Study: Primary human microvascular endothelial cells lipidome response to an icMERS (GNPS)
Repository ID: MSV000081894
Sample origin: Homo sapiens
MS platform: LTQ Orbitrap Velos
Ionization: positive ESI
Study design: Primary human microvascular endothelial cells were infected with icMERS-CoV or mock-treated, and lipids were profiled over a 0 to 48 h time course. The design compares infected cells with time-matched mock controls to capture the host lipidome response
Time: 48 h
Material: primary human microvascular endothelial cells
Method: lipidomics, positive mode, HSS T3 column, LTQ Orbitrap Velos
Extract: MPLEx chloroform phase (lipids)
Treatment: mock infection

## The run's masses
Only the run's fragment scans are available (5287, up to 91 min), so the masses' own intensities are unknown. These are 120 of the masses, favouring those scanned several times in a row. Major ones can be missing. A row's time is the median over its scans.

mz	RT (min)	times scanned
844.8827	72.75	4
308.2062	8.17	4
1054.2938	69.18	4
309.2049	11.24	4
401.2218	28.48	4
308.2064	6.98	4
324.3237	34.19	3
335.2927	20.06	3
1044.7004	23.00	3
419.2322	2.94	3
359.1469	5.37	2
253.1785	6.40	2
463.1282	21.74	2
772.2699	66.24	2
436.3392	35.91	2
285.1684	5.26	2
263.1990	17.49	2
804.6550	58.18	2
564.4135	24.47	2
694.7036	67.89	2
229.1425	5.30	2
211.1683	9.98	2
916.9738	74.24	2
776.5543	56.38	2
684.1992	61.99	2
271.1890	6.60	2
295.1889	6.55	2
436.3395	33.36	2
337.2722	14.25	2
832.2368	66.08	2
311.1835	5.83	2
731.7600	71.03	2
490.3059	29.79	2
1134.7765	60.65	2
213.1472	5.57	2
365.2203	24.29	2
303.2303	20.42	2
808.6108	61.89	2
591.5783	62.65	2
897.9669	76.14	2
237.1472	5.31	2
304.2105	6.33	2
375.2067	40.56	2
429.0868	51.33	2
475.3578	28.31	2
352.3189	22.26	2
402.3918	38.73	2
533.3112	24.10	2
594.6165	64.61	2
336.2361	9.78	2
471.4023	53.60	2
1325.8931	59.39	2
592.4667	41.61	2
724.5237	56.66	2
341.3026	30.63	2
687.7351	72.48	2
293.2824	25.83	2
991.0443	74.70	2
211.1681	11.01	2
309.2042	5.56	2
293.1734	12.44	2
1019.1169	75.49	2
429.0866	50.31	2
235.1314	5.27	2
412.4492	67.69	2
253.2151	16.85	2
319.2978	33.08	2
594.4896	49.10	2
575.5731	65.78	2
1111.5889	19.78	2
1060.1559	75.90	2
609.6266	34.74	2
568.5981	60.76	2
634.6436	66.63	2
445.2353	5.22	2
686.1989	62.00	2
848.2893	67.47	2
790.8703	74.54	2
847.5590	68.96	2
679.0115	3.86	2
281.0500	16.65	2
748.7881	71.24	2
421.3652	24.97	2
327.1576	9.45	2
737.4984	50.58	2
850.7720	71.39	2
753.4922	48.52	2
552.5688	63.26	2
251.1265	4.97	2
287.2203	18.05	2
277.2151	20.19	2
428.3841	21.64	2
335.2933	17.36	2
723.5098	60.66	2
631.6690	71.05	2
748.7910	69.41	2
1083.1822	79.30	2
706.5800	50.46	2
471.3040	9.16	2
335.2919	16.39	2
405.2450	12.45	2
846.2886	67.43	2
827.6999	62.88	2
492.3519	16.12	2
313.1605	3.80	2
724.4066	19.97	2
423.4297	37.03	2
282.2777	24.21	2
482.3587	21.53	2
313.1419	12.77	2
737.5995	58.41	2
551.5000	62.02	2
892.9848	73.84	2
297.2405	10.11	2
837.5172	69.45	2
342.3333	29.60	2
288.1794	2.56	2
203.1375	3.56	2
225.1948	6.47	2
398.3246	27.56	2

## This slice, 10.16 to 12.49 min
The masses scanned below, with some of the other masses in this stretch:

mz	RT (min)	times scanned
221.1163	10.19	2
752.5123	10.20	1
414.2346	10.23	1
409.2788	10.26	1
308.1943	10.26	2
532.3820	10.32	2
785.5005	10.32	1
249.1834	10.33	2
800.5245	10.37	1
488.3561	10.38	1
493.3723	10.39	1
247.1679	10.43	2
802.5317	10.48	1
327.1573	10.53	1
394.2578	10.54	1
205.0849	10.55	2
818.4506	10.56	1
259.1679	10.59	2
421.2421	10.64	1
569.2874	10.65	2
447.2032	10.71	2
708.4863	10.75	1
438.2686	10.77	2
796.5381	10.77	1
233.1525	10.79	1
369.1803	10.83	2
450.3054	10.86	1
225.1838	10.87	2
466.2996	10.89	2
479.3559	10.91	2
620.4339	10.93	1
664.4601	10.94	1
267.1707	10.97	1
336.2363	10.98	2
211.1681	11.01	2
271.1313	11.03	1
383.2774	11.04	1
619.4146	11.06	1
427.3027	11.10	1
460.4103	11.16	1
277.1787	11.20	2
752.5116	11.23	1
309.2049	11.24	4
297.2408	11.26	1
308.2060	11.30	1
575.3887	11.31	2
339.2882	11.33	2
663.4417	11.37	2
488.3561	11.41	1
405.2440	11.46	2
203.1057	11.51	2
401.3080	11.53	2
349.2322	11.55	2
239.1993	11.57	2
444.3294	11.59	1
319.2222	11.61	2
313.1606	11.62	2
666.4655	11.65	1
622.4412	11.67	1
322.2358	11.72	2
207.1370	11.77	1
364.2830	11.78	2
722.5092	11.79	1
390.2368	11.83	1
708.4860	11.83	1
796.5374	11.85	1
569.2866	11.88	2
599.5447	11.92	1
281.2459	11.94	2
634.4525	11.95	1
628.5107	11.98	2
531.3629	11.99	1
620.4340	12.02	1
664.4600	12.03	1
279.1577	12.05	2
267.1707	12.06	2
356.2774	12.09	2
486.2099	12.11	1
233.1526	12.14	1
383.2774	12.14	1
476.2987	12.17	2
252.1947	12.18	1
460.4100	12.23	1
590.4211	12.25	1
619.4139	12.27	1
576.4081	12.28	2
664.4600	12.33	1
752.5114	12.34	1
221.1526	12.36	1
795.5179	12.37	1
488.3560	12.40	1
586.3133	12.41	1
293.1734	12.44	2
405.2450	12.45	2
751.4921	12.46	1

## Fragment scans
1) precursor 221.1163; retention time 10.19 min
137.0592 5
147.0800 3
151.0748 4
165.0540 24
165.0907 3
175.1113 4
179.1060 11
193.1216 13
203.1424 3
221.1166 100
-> The ion is C13H17O3+.
Peak assignments: 221.1166 = C13H17O3+ (precursor) | 193.1216 = C12H17O2+ (CO lost) | 179.1060 = C11H15O2+ (C2H2O lost) | 175.1113 = C12H15O+ (CH2O2 lost) | 165.0907 = C10H13O2+ (C3H4O lost) | 165.0540 = C9H9O3+ (C4H8 lost) | 151.0748 = C9H11O2+ (C4H6O lost) | 147.0800 = C10H11O+ (C3H6O2 lost) | 137.0592 = C8H9O2+ (C5H8O lost)

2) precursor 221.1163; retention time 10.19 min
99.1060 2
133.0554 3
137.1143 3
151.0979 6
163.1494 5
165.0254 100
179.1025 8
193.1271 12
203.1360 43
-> The ion is C13H17O3+. This scan alone may not settle the call. Some main peaks are unassigned, so the spectrum may be mixed.

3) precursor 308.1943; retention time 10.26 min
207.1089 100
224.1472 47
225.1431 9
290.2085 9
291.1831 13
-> The ion is C16H26N3O3+. This scan alone may not settle the call. Some main peaks are unassigned, so the spectrum may be mixed.

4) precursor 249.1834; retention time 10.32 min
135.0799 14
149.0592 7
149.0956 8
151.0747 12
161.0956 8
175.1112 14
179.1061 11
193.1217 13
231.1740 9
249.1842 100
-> Ion C16H25O2+, likely [M+H]+ of C16H24O2; structure open.
Peak assignments: 249.1842 = C16H25O2+ (precursor) | 231.1740 = C16H23O+ (H2O lost) | 193.1217 = C12H17O2+ (C4H8 lost) | 179.1061 = C11H15O2+ (C5H10 lost) | 175.1112 = C12H15O+ (C4H10O lost) | 161.0956 = C11H13O+ (C5H12O lost) | 151.0747 = C9H11O2+ (C7H14 lost) | 149.0956 = C10H13O+ | 149.0592 = C9H9O2+ | 135.0799 = C9H11O+

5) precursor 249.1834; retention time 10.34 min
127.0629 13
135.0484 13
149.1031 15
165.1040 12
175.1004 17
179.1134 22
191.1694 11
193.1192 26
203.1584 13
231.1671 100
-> The ion is C16H25O2+. This scan alone may not settle the call. Some main peaks are unassigned, so the spectrum may be mixed.

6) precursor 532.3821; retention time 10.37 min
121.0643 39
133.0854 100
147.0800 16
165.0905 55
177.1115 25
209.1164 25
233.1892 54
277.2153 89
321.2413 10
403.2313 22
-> Likely CC(C)(C)CC(C)(C)c1ccc(OCCOCCOCCOCCOCCOCCOCCO)cc1 (C28H50O8, [M+NH4]+).
Ranked candidates for C28H50O8 [M+NH4]+: CC(C)(C)CC(C)(C)c1ccc(OCCOCCOCCOCCOCCOCCOCCO)cc1: 0.74 | something else: 0.26
Peak assignments: 403.2313 = C20H35O8+ | 277.2153 = C18H29O2+ | 233.1892 = C16H25O+ | 209.1164 = C12H17O3+ | 165.0905 = C10H13O2+ | 147.0800 = C10H11O+ | 121.0643 = C8H9O+

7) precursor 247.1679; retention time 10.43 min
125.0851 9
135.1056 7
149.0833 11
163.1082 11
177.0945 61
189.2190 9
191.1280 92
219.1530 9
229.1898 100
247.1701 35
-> The ion is C16H23O2+. This scan alone may not settle the call. Some main peaks are unassigned, so the spectrum may be mixed.

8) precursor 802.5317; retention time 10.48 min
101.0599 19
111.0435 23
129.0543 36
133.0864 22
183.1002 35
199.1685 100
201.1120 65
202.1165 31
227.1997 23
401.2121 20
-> Low-mass fragments fit 129.0543 C6H9O3+, 111.0435 C6H7O2+, 101.0599 C5H9O2+. No confident formula. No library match.

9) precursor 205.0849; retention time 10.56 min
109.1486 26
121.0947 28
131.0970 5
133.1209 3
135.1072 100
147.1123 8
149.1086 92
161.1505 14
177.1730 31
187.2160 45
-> The ion is C12H13O3+. This scan alone may not settle the call. Some main peaks are unassigned, so the spectrum may be mixed.

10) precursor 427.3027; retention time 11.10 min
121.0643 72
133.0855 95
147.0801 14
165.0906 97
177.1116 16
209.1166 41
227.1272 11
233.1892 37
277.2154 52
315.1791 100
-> [M+H]+ of C24H42O6; best candidate, uncertain: CC(C)(C)CC(C)(C)c1ccc(OCCOCCOCCOCCOCCO)cc1. Likely class: Benzene and substituted derivatives.
Ranked candidates for C24H42O6 [M+H]+: CC(C)(C)CC(C)(C)c1ccc(OCCOCCOCCOCCOCCO)cc1: 0.69 | CCCCCC(C)(C)c1ccc(OCCOCCOCCOCCOCCO)cc1: 0.04 | something else: 0.27
Peak assignments: 315.1791 = C16H27O6+ | 277.2154 = C18H29O2+ | 233.1892 = C16H25O+ | 227.1272 = C12H19O4+ | 209.1166 = C12H17O3+ | 165.0906 = C10H13O2+ | 147.0801 = C10H11O+ | 121.0643 = C8H9O+

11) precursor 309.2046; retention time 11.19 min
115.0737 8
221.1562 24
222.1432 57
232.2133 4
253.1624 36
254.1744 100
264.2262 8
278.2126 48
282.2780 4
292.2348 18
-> The ion is C18H29O4+. This scan alone may not settle the call. Some main peaks are unassigned, so the spectrum may be mixed.

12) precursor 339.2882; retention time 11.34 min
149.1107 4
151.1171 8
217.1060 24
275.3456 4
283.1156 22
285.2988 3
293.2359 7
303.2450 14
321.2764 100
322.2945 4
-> Ion formula probably C21H39O3+.
Peak assignments: 321.2764 = C21H37O2+ (H2O lost)

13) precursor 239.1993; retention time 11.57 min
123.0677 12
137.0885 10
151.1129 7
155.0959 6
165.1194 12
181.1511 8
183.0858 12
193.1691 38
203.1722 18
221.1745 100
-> The ion is C15H27O2+. This scan alone may not settle the call. Some main peaks are unassigned, so the spectrum may be mixed.

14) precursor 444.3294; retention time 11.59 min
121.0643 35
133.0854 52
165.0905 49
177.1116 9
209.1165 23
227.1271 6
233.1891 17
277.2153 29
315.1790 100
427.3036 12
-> Likely CC(C)(C)CC(C)(C)c1ccc(OCCOCCOCCOCCOCCO)cc1 (C24H42O6, [M+NH4]+). Likely class: Benzene and substituted derivatives.
Ranked candidates for C24H42O6 [M+NH4]+: CC(C)(C)CC(C)(C)c1ccc(OCCOCCOCCOCCOCCO)cc1: 0.71 | CCCCCC(C)(C)c1ccc(OCCOCCOCCOCCOCCO)cc1: 0.04 | something else: 0.25
Peak assignments: 427.3036 = C24H43O6+ (NH3 lost) | 315.1790 = C16H27O6+ | 233.1891 = C16H25O+ | 227.1271 = C12H19O4+ | 209.1165 = C12H17O3+ | 165.0905 = C10H13O2+ | 121.0643 = C8H9O+

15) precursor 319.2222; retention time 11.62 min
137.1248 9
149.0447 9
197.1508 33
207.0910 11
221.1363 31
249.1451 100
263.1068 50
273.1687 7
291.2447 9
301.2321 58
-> Ion formula probably C18H32NaO3+. This scan alone may not settle the call.

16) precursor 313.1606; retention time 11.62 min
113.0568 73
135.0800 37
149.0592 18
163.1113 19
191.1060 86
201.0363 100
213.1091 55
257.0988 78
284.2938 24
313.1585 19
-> Ion C14H26NaO6+, likely [M+Na]+ of C14H26O6; structure open.
Ranked candidates for C14H26O6 [M+Na]+: CC(C)(C)OC(=O)OCCCCOC(=O)OC(C)(C)C (in silico): 0.14 | something else: 0.86
Peak assignments: 313.1585 = C14H26NaO6+ (precursor) | 257.0988 = C10H18NaO6+ (C4H8 lost) | 213.1091 = C9H18NaO4+ | 201.0363 = C6H10NaO6+ | 191.1060 = C12H15O2+ | 163.1113 = C11H15O+ | 149.0592 = C9H9O2+ | 135.0800 = C9H11O+ | 113.0568 = C4H10NaO2+

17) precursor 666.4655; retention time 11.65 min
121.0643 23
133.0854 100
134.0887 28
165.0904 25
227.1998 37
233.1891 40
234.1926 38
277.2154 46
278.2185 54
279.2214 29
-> Low-mass fragments fit 133.0854 C6H13O3+, 121.0643 C8H9O+. Candidate ion formulas, none certain: C36H64N3O8+ 0.34. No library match.

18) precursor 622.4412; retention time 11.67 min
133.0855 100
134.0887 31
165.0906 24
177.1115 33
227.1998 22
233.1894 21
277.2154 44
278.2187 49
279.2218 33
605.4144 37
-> Mass differences fit NH3 to 605.4144. Low-mass fragments fit 133.0855 C6H13O3+. Candidate ion formulas, none certain: C34H60N3O7+ 0.27. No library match.

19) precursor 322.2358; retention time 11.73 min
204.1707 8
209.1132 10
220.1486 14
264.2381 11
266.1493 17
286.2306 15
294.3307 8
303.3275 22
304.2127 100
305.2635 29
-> Ion formula probably C19H32NO3+.

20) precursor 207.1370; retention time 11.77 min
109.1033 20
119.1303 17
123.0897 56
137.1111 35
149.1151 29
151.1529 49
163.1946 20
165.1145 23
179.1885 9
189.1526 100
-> The ion is C13H19O2+. This scan alone may not settle the call. Some main peaks are unassigned, so the spectrum may be mixed.

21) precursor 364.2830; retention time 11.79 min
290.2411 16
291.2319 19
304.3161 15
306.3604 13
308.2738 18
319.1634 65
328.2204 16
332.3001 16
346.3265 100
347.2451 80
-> Ion formula probably C22H38NO3+.

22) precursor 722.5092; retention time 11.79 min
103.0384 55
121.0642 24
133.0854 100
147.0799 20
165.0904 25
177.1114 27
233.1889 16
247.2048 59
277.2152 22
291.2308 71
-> Candidate ion formulas, none certain: C41H73NO7P+ 0.66; C48H68NO4+ 0.22. Top candidate: [M+H]+ of C41H72NO7P. Under C41H73NO7P+: assigned product ions: 291.2308 C19H31O2+, 277.2152 C18H29O2+, 247.2048 C17H27O+, 233.1889 C16H25O+, 165.0904 C10H13O2+, 147.0799 C10H11O+, 121.0642 C8H9O+, 103.0384 C4H7O3+. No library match.

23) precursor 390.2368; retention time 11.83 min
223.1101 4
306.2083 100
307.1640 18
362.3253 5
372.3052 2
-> Candidate ion formulas, none certain: C21H32N3O4+ 0.36. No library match.

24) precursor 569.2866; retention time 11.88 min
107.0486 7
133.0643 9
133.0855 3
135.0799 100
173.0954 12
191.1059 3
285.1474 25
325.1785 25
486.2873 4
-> Tentatively CC(C)(c1ccc(O)cc1)c1ccc(OCC(O)COc2ccc(C(C)(C)c3ccc(OCC4CO4)cc3)cc2)cc1 or a related isomer (C36H40O6, [M+H]+).
Peak assignments: 325.1785 = C21H25O3+ | 285.1474 = C18H21O3+ | 173.0954 = C12H13O+ | 135.0799 = C9H11O+ | 133.0643 = C9H9O+ | 107.0486 = C7H7O+

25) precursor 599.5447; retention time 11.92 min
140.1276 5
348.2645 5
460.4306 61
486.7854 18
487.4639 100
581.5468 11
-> The ion is C35H67N8+. This scan alone may not settle the call.

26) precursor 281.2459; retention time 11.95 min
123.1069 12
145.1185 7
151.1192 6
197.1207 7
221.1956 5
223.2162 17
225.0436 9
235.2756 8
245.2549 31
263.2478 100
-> Ion formula probably C18H33O2+. This scan alone may not settle the call. Some main peaks are unassigned, so the spectrum may be mixed.

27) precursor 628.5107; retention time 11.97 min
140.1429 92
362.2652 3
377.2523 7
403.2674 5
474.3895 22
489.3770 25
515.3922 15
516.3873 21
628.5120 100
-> Candidate ion formulas, none certain: C36H70NO7+ 0.83. Under C36H70NO7+: fragment formulas: 516.3873 C28H54NO7+, 515.3922 C29H55O7+, 489.3770 C27H53O7+, 403.2674 C21H39O7+, 377.2523 C19H37O7+, 140.1429 C9H18N+. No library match.

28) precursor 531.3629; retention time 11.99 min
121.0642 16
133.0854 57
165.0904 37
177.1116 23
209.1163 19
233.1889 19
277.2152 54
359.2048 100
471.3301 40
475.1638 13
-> Ion formula probably C27H51N2O8+.
Ranked candidates for C27H47NO8 [M+NH4]+: CC(C)(C)CC(C)(C)c1ccc(OCCOCCOCCOCCOCCOCCOC(N)=O)cc1 (in silico): 0.20 | something else: 0.80
Peak assignments: 471.3301 = C26H47O7+ (CH4N2O lost) | 359.2048 = C18H31O7+ | 277.2152 = C18H29O2+ | 233.1889 = C16H25O+ | 209.1163 = C12H17O3+ | 165.0904 = C10H13O2+ | 121.0642 = C8H9O+

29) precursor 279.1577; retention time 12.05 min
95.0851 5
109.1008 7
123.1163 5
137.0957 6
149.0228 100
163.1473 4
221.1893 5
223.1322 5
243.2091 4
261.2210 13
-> Ion C16H23O4+, likely [M+H]+ of C16H22O4; structure open.
Ranked candidates for C16H22O4 [M+H]+: Dibutyl phthalate, CCCCOC(=O)c1ccccc1C(=O)OCCCC: 0.17 | Diisobutyl phthalate, CC(C)COC(=O)c1ccccc1C(=O)OCC(C)C: 0.11 | Octyl hydrogen phthalate, CCCCCCCCOC(=O)c1ccccc1C(=O)O: 0.07 | MEHP, CCCCC(CC)COC(=O)c1ccccc1C(=O)O: 0.05 | di-sec-butyl phthalate, CCC(C)OC(=O)c1ccccc1C(=O)OC(C)CC: 0.03 | something else: 0.57
Peak assignments: 223.1322 = C13H19O3+ (C3H4O lost) | 163.1473 = C12H19+ | 149.0228 = C8H5O3+ | 137.0957 = C9H13O+ | 123.1163 = C9H15+ | 109.1008 = C8H13+ | 95.0851 = C7H11+

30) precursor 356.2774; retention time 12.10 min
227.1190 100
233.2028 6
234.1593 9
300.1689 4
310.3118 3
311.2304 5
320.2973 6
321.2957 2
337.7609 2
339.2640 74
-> Ion formula probably C20H38NO4+. This scan alone may not settle the call. Some main peaks are unassigned, so the spectrum may be mixed.

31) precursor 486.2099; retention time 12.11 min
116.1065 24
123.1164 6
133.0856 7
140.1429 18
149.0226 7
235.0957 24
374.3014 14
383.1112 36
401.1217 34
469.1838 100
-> Ion formula probably C26H32NO8+.
Peak assignments: 469.1838 = C26H29O8+ (NH3 lost) | 401.1217 = C21H21O8+ (C5H11N lost) | 383.1112 = C21H19O7+ | 235.0957 = C13H15O4+ | 149.0226 = C8H5O3+ | 133.0856 = C6H13O3+ | 123.1164 = C9H15+

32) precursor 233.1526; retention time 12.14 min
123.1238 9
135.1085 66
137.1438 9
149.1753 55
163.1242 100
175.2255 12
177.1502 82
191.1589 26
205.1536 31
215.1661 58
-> The ion is C15H21O2+. This scan alone may not settle the call. Some main peaks are unassigned, so the spectrum may be mixed.

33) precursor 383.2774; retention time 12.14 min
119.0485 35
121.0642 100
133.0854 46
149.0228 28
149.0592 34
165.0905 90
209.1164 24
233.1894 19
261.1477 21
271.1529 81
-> Likely Triton X-45(n=4), CC(C)(C)CC(C)(C)c1ccc(OCCOCCOCCOCCO)cc1 (C22H38O5, [M+H]+).
Ranked candidates for C22H38O5 [M+H]+: Triton X-45(n=4), CC(C)(C)CC(C)(C)c1ccc(OCCOCCOCCOCCO)cc1: 0.75 | something else: 0.25
Peak assignments: 271.1529 = C14H23O5+ | 233.1894 = C16H25O+ | 209.1164 = C12H17O3+ | 165.0905 = C10H13O2+ | 149.0592 = C9H9O2+ | 149.0228 = C8H5O3+ | 121.0642 = C8H9O+ | 119.0485 = C8H7O+

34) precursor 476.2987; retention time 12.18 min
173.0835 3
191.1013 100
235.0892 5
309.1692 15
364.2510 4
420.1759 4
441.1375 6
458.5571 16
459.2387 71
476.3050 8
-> The ion is C27H42NO6+. This scan alone may not settle the call. Some main peaks are unassigned, so the spectrum may be mixed.

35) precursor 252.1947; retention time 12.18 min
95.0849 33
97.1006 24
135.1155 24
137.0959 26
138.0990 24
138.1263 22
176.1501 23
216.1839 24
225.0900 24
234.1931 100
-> Low-mass fragments fit 137.0959 C9H13O+, 97.1006 C7H13+, 95.0849 C7H11+. No confident formula. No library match.

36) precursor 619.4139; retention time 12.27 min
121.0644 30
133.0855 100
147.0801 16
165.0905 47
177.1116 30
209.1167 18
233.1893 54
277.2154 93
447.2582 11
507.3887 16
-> Low-mass fragments fit 133.0855 C6H13O3+, 121.0644 C8H9O+. Candidate ion formulas, none certain: C31H59N2O10+ 0.39; C34H60NaO8+ 0.11. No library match.

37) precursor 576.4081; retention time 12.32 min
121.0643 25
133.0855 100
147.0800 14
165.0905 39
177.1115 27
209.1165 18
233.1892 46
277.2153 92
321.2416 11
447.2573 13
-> [M+NH4]+ of C30H54O9; best candidate, uncertain: Anapoe-X-114, CC(C)(C)CC(C)(C)c1ccc(OCCOCCOCCOCCOCCOCCOCCOCCO)cc1.
Ranked candidates for C30H54O9 [M+NH4]+: Anapoe-X-114, CC(C)(C)CC(C)(C)c1ccc(OCCOCCOCCOCCOCCOCCOCCOCCO)cc1: 0.61 | something else: 0.39
Peak assignments: 447.2573 = C22H39O9+ | 277.2153 = C18H29O2+ | 233.1892 = C16H25O+ | 209.1165 = C12H17O3+ | 177.1115 = C8H17O4+ | 165.0905 = C10H13O2+ | 147.0800 = C10H11O+ | 133.0855 = C6H13O3+ | 121.0643 = C8H9O+

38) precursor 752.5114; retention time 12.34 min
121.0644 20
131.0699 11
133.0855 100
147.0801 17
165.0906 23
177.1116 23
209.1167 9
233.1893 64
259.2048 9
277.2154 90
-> Tentatively CC(C)(C)CC(C)(C)c1ccc(OCCOCCOCCOCCOCCOCCOCCOCCOCCOCCOCCOCCO)cc1 or a related isomer (C38H70O13, [M+NH4]+).
Ranked candidates for C38H70O13 [M+NH4]+: CC(C)(C)CC(C)(C)c1ccc(OCCOCCOCCOCCOCCOCCOCCOCCOCCOCCOCCOCCO)cc1: 0.25 | CCCCCCCCc1ccc(OCCOCCOCCOCCOCCOCCOCCOCCOCCOCCOCCOCCO)cc1: 0.17 | something else: 0.58
Peak assignments: 277.2154 = C18H29O2+ | 259.2048 = C18H27O+ | 233.1893 = C16H25O+ | 209.1167 = C12H17O3+ | 177.1116 = C8H17O4+ | 165.0906 = C10H13O2+ | 147.0801 = C10H11O+ | 133.0855 = C6H13O3+ | 131.0699 = C6H11O3+ | 121.0644 = C8H9O+

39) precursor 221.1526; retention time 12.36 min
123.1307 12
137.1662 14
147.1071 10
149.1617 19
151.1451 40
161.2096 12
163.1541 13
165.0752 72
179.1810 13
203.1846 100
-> The ion is C14H21O2+. This scan alone may not settle the call. Some main peaks are unassigned, so the spectrum may be mixed.

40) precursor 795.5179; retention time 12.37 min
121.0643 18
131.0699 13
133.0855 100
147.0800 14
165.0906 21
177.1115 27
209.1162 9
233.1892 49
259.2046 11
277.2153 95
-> Low-mass fragments fit 133.0855 C6H13O3+, 131.0699 C6H11O3+, 121.0643 C8H9O+. No confident formula. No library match.

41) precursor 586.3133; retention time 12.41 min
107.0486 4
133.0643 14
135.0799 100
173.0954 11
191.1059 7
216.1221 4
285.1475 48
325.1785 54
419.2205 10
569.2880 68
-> Tentatively CC(C)(c1ccc(O)cc1)c1ccc(OCC(O)COc2ccc(C(C)(C)c3ccc(OCC4CO4)cc3)cc2)cc1 or a related isomer (C36H40O6, [M+NH4]+).
Ranked candidates for C36H40O6 [M+NH4]+: CC(C)(c1ccc(O)cc1)c1ccc(OCC(O)COc2ccc(C(C)(C)c3ccc(OCC4CO4)cc3)cc2)cc1: 0.39 | CC1(C)c2ccc(cc2)OCC(O)COc2ccc(cc2)C(C)(C)c2ccc(cc2)OCC(O)COc2ccc1cc2: 0.32 | something else: 0.29
Peak assignments: 569.2880 = C36H41O6+ (NH3 lost) | 419.2205 = C27H31O4+ | 325.1785 = C21H25O3+ | 285.1475 = C18H21O3+ | 191.1059 = C12H15O2+ | 173.0954 = C12H13O+ | 135.0799 = C9H11O+ | 133.0643 = C9H9O+ | 107.0486 = C7H7O+

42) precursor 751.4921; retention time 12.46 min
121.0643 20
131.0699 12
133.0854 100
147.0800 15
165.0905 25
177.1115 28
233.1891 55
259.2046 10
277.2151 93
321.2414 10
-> Low-mass fragments fit 133.0854 C6H13O3+, 131.0699 C6H11O3+, 121.0643 C8H9O+. Candidate ion formulas, none certain: C37H71N2O13+ 0.45; C42H71O11+ 0.38. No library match.

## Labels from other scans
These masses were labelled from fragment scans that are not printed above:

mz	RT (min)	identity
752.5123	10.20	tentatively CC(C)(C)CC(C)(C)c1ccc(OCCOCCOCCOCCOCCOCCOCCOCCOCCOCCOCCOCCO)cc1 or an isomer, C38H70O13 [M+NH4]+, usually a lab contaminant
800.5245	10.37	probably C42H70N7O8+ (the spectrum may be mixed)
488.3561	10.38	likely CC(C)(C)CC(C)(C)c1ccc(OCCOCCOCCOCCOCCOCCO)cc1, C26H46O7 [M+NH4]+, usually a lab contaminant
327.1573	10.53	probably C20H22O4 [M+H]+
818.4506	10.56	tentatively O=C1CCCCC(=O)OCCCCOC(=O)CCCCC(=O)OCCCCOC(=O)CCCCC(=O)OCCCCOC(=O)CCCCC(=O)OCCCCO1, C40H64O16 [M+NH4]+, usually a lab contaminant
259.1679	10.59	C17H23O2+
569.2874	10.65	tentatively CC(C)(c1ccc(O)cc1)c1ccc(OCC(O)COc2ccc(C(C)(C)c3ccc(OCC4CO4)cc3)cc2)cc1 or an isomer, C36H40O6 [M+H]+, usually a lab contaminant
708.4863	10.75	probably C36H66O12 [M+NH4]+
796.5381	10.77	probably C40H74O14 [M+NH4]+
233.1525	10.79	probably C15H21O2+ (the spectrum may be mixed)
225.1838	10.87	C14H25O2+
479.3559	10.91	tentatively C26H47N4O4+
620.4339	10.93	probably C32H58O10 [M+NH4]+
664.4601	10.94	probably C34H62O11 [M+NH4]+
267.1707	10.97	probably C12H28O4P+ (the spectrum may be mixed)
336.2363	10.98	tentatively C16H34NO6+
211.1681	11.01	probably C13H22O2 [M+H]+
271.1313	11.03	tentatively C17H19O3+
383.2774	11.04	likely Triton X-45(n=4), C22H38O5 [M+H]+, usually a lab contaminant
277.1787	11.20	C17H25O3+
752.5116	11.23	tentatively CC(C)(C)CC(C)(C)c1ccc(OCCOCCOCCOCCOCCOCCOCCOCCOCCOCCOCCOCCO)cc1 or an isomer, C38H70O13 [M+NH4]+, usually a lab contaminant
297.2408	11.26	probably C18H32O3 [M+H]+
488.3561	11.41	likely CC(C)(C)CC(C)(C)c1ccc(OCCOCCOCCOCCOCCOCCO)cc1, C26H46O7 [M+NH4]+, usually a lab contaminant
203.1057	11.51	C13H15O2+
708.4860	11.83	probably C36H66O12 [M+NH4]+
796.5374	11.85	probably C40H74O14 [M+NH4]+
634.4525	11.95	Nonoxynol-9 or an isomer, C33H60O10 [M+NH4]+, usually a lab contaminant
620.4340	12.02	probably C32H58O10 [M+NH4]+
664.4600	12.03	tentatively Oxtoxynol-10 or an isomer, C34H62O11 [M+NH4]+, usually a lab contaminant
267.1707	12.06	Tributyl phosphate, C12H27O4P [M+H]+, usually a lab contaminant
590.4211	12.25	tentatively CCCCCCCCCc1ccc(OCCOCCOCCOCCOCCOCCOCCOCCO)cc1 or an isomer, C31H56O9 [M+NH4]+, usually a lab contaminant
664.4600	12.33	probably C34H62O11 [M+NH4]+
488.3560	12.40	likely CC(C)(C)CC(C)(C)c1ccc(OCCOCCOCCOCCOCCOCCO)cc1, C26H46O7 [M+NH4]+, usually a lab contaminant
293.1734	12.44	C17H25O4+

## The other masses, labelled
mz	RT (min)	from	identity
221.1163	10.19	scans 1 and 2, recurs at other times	C13H17O3+ (perhaps background, or a peak's tail)
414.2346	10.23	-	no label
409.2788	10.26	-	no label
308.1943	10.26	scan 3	probably C16H26N3O3+ (the spectrum may be mixed)
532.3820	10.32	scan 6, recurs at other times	likely CC(C)(C)CC(C)(C)c1ccc(OCCOCCOCCOCCOCCOCCOCCO)cc1, C28H50O8 [M+NH4]+, usually a lab contaminant (perhaps background, or a peak's tail)
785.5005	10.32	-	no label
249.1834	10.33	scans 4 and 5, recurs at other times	probably C16H24O2 [M+H]+ (perhaps background, or a peak's tail)
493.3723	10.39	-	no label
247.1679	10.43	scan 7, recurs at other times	probably C16H23O2+ (the spectrum may be mixed) (perhaps background, or a peak's tail)
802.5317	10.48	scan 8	no label
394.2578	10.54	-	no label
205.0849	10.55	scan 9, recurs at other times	probably C12H13O3+ (the spectrum may be mixed) (perhaps background, or a peak's tail)
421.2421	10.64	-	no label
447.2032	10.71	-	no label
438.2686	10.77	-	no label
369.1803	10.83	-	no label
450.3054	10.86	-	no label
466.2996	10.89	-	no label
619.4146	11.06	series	likely a PEG-type polymer or detergent, in a series with steps of C2H4O
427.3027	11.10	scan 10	tentatively CC(C)(C)CC(C)(C)c1ccc(OCCOCCOCCOCCOCCO)cc1, C24H42O6 [M+H]+, usually a lab contaminant
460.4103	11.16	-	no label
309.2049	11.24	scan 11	probably C18H29O4+ (the spectrum may be mixed)
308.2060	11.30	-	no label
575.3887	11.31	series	likely a PEG-type polymer or detergent, in a series with steps of C2H4O
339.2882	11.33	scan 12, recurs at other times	tentatively C21H39O3+ (perhaps background, or a peak's tail)
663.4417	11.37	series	likely a PEG-type polymer or detergent, in a series with steps of C2H4O
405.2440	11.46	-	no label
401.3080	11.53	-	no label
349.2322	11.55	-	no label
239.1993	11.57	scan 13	probably C15H27O2+ (the spectrum may be mixed)
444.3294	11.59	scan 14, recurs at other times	likely CC(C)(C)CC(C)(C)c1ccc(OCCOCCOCCOCCOCCO)cc1, C24H42O6 [M+NH4]+, usually a lab contaminant (perhaps background, or a peak's tail)
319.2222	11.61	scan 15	tentatively C18H32NaO3+
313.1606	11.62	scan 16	probably C14H26O6 [M+Na]+
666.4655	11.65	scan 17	no label
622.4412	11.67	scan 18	no label
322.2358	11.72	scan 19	tentatively C19H32NO3+
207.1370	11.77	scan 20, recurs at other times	probably C13H19O2+ (the spectrum may be mixed) (perhaps background, or a peak's tail)
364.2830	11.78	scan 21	tentatively C22H38NO3+
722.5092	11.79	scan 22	no label
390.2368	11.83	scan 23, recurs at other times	no label (perhaps background, or a peak's tail)
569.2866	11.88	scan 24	tentatively CC(C)(c1ccc(O)cc1)c1ccc(OCC(O)COc2ccc(C(C)(C)c3ccc(OCC4CO4)cc3)cc2)cc1 or an isomer, C36H40O6 [M+H]+, usually a lab contaminant
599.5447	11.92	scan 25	probably C35H67N8+
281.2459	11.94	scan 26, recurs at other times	tentatively C18H33O2+ (the spectrum may be mixed) (perhaps background, or a peak's tail)
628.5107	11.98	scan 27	no label
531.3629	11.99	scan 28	tentatively C27H51N2O8+
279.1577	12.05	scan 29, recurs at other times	probably C16H22O4 [M+H]+ (perhaps background, or a peak's tail)
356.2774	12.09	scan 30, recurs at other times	tentatively C20H38NO4+ (the spectrum may be mixed) (perhaps background, or a peak's tail)
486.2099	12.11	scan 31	tentatively C26H32NO8+
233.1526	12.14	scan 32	probably C15H21O2+ (the spectrum may be mixed)
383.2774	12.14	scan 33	likely Triton X-45(n=4), C22H38O5 [M+H]+, usually a lab contaminant
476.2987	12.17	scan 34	probably C27H42NO6+ (the spectrum may be mixed)
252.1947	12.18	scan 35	no label
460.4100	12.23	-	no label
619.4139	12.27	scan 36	no label
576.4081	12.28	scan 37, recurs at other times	tentatively Anapoe-X-114, C30H54O9 [M+NH4]+, usually a lab contaminant (perhaps background, or a peak's tail)
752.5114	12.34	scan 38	tentatively CC(C)(C)CC(C)(C)c1ccc(OCCOCCOCCOCCOCCOCCOCCOCCOCCOCCOCCOCCO)cc1 or an isomer, C38H70O13 [M+NH4]+, usually a lab contaminant
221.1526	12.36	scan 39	probably C14H21O2+ (the spectrum may be mixed)
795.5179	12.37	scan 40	no label
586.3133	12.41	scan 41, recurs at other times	tentatively CC(C)(c1ccc(O)cc1)c1ccc(OCC(O)COc2ccc(C(C)(C)c3ccc(OCC4CO4)cc3)cc2)cc1 or an isomer, C36H40O6 [M+NH4]+, usually a lab contaminant (perhaps background, or a peak's tail)
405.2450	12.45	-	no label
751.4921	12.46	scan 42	no label